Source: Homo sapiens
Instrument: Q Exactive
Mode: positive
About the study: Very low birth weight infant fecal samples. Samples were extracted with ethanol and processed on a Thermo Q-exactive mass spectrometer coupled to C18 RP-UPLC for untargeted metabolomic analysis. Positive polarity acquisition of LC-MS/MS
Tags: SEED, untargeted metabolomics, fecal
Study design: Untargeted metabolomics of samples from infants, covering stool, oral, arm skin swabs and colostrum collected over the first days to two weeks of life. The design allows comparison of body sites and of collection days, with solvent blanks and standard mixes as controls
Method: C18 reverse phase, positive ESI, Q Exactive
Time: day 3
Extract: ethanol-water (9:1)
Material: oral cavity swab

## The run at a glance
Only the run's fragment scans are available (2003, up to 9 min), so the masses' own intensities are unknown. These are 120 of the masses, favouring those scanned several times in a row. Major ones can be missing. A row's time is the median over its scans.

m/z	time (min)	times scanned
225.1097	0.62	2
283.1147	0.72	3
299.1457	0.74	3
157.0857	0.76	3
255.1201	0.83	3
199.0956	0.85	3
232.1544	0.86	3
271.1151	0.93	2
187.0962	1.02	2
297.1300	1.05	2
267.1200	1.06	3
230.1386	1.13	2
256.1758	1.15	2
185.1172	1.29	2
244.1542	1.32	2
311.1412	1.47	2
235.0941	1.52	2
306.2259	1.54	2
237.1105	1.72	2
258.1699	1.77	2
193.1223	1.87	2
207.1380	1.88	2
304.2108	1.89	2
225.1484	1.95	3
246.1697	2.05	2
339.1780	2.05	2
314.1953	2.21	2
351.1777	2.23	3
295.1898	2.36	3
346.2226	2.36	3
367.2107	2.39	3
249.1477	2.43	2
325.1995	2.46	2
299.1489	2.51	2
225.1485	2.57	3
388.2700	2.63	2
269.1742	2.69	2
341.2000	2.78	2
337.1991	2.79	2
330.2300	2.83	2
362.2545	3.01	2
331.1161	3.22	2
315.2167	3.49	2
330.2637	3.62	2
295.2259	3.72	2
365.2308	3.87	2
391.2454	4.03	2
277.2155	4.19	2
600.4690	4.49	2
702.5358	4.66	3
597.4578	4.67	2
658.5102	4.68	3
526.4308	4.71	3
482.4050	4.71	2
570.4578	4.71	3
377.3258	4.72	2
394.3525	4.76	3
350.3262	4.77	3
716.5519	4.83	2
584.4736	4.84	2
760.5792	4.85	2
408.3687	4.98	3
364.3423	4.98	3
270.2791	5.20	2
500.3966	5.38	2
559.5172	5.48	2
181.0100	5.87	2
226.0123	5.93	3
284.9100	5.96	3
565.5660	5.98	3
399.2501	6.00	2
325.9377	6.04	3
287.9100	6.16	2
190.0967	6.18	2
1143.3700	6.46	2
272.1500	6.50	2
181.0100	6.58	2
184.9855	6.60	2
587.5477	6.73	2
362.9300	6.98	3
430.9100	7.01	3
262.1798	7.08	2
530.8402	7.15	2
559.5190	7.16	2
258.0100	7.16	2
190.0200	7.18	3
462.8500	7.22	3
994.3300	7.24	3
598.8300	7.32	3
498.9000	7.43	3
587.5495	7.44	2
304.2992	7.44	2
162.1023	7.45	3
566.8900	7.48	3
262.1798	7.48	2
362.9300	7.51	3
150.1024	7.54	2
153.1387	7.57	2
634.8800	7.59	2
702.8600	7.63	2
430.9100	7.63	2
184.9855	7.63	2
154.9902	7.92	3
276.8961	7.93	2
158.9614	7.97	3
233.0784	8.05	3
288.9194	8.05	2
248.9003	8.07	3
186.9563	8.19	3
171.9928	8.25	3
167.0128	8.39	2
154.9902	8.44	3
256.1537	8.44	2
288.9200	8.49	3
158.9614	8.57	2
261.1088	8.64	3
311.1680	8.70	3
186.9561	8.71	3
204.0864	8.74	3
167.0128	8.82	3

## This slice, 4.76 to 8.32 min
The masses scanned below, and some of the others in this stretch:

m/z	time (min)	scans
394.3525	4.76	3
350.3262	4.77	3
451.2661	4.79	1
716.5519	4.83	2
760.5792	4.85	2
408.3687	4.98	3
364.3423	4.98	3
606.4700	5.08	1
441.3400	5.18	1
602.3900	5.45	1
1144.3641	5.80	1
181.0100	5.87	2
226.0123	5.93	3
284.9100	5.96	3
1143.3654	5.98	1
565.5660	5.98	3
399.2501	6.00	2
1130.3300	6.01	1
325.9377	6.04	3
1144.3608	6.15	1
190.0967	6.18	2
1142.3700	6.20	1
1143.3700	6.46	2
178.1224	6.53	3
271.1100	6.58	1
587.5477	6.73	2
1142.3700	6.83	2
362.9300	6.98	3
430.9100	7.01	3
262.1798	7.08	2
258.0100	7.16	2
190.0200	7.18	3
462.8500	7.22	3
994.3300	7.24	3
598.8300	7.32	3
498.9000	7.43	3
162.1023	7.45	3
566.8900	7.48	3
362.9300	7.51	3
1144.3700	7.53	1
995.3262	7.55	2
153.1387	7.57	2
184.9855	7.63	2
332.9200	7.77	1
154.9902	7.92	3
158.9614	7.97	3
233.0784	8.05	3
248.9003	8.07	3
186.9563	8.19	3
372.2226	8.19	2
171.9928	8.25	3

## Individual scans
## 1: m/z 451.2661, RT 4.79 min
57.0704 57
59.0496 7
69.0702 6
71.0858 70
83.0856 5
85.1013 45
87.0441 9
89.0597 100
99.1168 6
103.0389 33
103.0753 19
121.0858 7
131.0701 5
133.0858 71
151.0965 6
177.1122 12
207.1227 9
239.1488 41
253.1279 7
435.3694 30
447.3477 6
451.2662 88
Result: Best ion formula, uncertain: C23H40NaO7+. Another ion of the same compound would help confirm this.
Annotated peaks: 57.0704 C4H9+; 59.0496 C3H7O+; 69.0702 C5H9+; 71.0858 C5H11+; 83.0856 C6H11+; 85.1013 C6H13+; 87.0441 C4H7O2+; 89.0597 C4H9O2+; 99.1168 C7H15+; 103.0389 C4H7O3+; 103.0753 C5H11O2+; 121.0858 C5H13O3+; 131.0701 C6H11O3+; 133.0858 C6H13O3+; 151.0965 C6H15O4+; 177.1122 C8H17O4+; 207.1227 C9H19O5+; 239.1488 C10H23O6+; 253.1279 C10H21O7+; 451.2662 C23H40NaO7+ precursor

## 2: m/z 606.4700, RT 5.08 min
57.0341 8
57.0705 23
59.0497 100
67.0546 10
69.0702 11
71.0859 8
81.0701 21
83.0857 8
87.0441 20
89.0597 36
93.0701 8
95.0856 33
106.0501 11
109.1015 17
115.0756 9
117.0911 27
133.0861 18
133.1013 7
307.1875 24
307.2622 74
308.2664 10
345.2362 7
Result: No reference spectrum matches. Formula: undetermined. Small ions: 133.1013 C10H13+, 109.1015 C8H13+, 106.0501 C3H8NO3+, 95.0856 C7H11+, 93.0701 C7H9+, 89.0597 C4H9O2+, 87.0441 C4H7O2+, 83.0857 C6H11+, 81.0701 C6H9+, 71.0859 C5H11+, 69.0702 C5H9+, 67.0546 C5H7+, 59.0497 C3H7O+, 57.0705 C4H9+, 57.0341 C3H5O+. Commonly read as 89.0597 (polyethylene glycol unit), though other structures fit.

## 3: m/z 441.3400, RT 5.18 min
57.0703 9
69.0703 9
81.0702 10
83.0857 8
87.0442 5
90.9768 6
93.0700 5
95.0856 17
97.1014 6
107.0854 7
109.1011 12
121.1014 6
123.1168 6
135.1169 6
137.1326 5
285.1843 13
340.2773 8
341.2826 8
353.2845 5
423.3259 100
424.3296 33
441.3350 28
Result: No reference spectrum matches. Formula: undetermined. Small ions: 135.1169 C10H15+, 123.1168 C9H15+, 121.1014 C9H13+, 109.1011 C8H13+, 107.0854 C8H11+, 97.1014 C7H13+, 95.0856 C7H11+, 93.0700 C7H9+, 87.0442 C4H7O2+, 83.0857 C6H11+, 81.0702 C6H9+, 69.0703 C5H9+, 57.0703 C4H9+.

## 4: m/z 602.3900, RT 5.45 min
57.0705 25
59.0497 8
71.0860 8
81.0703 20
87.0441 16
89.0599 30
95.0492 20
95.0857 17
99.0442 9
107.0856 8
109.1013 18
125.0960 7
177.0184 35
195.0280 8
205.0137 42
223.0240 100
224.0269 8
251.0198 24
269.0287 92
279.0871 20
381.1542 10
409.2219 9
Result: Likely formula C31H52O10 ([M+NH4]+, ion C31H56NO10+).
Possible structures for C31H52O10 [M+NH4]+ (probability): CCCCOC(=O)C1CC(C(=O)OCCCC)C(C(=O)OCCCC)C(C(=O)OCCCC)C1C(=O)OCCCC (in silico) (0.17); not listed (0.83)
Annotated peaks: 57.0705 C4H9+; 59.0497 C3H7O+; 71.0860 C5H11+; 81.0703 C6H9+; 87.0441 C4H7O2+; 89.0599 C4H9O2+; 95.0492 C6H7O+; 95.0857 C7H11+; 99.0442 C5H7O2+; 107.0856 C8H11+; 109.1013 C8H13+; 125.0960 C8H13O+; 177.0184 C9H5O4+; 195.0280 C9H7O5+; 223.0240 C10H7O6+; 251.0198 C11H7O7+; 269.0287 C11H9O8+; 279.0871 C14H15O6+

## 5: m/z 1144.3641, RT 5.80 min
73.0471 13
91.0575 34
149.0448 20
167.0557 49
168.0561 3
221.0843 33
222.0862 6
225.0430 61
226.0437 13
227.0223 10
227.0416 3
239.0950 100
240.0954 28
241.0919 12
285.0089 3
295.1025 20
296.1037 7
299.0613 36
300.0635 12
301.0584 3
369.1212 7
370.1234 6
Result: Likely siloxane background ion.

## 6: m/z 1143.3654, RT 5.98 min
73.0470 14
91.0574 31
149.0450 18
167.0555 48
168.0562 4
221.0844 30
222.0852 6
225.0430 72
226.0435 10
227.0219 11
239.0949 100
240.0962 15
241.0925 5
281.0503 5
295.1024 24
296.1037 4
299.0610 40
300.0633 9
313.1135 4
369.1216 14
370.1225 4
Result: Likely siloxane background ion.

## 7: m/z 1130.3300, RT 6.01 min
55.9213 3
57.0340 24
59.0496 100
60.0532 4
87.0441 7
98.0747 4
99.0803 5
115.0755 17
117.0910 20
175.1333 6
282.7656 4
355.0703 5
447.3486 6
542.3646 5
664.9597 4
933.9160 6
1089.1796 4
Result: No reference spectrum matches. Formula: undetermined. Small ions: 87.0441 C4H7O2+, 59.0496 C3H7O+, 57.0340 C3H5O+.

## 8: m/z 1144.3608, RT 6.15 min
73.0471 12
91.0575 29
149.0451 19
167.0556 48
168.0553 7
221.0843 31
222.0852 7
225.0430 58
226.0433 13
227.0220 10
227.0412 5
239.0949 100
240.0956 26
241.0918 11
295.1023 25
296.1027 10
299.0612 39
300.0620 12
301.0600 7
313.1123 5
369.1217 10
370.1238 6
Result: Likely siloxane background ion.

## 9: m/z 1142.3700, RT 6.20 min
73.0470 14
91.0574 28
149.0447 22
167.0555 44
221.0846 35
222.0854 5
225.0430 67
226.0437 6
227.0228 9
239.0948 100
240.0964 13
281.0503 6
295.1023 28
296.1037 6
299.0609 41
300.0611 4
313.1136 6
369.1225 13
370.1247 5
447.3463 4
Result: Likely siloxane background ion.

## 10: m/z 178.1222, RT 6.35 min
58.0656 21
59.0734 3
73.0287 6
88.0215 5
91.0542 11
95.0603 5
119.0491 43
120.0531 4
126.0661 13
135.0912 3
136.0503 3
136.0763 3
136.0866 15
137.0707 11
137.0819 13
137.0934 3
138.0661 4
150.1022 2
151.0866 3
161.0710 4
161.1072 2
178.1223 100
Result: Composition C11H16NO+; not identified further. This scan alone may not settle the call.
Possible structures for C11H16NO [M]+ (probability): (3-formylphenyl)methyl-trimethylazanium, C[N+](C)(C)Cc1cccc(C=O)c1 (0.31); (2-formylphenyl)methyl-trimethylazanium, C[N+](C)(C)Cc1ccccc1C=O (0.25); trimethyl(phenacyl)azanium, C[N+](C)(C)CC(=O)c1ccccc1 (0.14); (4-formylphenyl)methyl-trimethylazanium, C[N+](C)(C)Cc1ccc(C=O)cc1 (0.03); not listed (0.27)
Annotated peaks: 58.0656 C3H8N+; 91.0542 C7H7+ (loss of C4H9NO); 119.0491 C8H7O+ (loss of C3H9N); 136.0763 C8H10NO+ (loss of C3H6); 178.1223 C11H16NO+ precursor

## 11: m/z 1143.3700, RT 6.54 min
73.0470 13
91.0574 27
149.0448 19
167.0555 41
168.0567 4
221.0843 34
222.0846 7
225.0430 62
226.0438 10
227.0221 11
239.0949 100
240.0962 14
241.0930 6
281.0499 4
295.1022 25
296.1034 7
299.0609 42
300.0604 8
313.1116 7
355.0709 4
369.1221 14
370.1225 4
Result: Likely siloxane background ion.

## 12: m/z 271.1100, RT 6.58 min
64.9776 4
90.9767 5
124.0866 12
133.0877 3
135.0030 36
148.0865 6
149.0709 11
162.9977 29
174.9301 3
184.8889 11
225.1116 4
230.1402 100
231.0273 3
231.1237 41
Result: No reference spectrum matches. Formula: undetermined.

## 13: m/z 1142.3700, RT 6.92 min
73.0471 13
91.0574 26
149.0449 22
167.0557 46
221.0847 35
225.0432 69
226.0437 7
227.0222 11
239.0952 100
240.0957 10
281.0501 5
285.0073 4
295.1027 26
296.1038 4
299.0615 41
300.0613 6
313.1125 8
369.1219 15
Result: Likely siloxane background ion.

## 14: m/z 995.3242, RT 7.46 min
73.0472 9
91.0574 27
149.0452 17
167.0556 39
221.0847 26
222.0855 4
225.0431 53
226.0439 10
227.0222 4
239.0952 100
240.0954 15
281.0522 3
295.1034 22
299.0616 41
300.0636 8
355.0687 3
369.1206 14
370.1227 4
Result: Likely siloxane background ion.

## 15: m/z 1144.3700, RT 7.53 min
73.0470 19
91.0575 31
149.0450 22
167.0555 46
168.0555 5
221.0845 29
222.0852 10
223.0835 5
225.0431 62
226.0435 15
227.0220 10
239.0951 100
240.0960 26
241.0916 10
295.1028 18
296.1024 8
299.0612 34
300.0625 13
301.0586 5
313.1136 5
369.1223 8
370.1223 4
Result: Likely siloxane background ion.

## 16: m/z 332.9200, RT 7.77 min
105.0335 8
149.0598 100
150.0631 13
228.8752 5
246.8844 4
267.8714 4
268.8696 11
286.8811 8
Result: Likely inorganic or metal-containing ion.

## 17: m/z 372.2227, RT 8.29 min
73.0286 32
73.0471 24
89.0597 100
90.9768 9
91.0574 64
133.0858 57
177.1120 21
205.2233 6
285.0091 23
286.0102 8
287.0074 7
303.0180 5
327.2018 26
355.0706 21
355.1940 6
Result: Likely formula C15H30O9 ([M+NH4]+, ion C15H34NO9+). Class: Carboxylic acids and derivatives. This scan alone may not settle the call.
Possible structures for C15H30O9 [M+NH4]+ (probability): O=COCCOCCOCCOCCOCCOCCOCCO (in silico) (0.20); O=C(O)CCOCCOCCOCCOCCOCCOCCO (0.05); not listed (0.75)
Annotated peaks: 73.0286 C3H5O2+; 89.0597 C4H9O2+; 133.0858 C6H13O3+; 177.1120 C8H17O4+; 327.2018 C14H31O8+ (loss of CH3NO)

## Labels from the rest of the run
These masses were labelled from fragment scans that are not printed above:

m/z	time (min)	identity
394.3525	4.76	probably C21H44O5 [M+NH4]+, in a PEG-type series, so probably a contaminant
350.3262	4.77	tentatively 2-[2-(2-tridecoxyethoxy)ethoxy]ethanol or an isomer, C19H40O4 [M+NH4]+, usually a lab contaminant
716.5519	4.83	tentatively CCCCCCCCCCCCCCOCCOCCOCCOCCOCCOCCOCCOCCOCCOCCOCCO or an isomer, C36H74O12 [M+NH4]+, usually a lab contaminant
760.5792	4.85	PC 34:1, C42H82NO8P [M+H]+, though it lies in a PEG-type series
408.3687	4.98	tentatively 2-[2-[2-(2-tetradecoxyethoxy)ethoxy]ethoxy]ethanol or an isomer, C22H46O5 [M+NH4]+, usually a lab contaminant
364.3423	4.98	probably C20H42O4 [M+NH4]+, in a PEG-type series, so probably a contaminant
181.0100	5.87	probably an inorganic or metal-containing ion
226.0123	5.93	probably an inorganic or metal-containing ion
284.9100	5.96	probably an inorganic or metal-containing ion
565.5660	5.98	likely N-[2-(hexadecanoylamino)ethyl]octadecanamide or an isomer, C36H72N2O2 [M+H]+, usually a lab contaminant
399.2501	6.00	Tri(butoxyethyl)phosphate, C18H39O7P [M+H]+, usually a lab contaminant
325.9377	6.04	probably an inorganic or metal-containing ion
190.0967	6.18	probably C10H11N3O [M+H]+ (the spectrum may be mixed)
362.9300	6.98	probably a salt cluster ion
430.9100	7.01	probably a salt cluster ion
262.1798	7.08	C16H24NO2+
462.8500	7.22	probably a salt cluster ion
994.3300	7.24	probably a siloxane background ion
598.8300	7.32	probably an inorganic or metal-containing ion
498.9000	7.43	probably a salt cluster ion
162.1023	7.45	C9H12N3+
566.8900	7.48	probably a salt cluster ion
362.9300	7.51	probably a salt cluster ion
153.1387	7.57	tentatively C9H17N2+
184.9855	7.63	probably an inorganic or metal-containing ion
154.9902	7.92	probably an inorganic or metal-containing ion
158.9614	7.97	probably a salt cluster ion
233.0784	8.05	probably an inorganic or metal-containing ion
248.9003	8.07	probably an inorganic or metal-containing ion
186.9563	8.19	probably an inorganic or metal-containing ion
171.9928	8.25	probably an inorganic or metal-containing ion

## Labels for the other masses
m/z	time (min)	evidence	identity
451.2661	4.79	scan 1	tentatively C23H40NaO7+
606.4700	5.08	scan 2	not assigned
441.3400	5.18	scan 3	not assigned
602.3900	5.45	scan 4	probably C31H52O10 [M+NH4]+
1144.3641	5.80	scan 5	probably a siloxane background ion
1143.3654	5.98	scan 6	probably a siloxane background ion
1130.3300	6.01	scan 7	not assigned
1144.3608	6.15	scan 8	probably a siloxane background ion
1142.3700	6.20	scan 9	probably a siloxane background ion
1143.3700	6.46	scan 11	probably a siloxane background ion
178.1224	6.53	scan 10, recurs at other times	probably C11H16NO+ (perhaps background, or a peak's tail)
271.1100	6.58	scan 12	not assigned
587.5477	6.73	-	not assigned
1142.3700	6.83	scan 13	probably a siloxane background ion
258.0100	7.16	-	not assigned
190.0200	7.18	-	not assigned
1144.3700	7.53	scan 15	probably a siloxane background ion
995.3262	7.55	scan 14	probably a siloxane background ion
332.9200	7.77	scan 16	probably an inorganic or metal-containing ion
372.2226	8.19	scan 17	probably C15H30O9 [M+NH4]+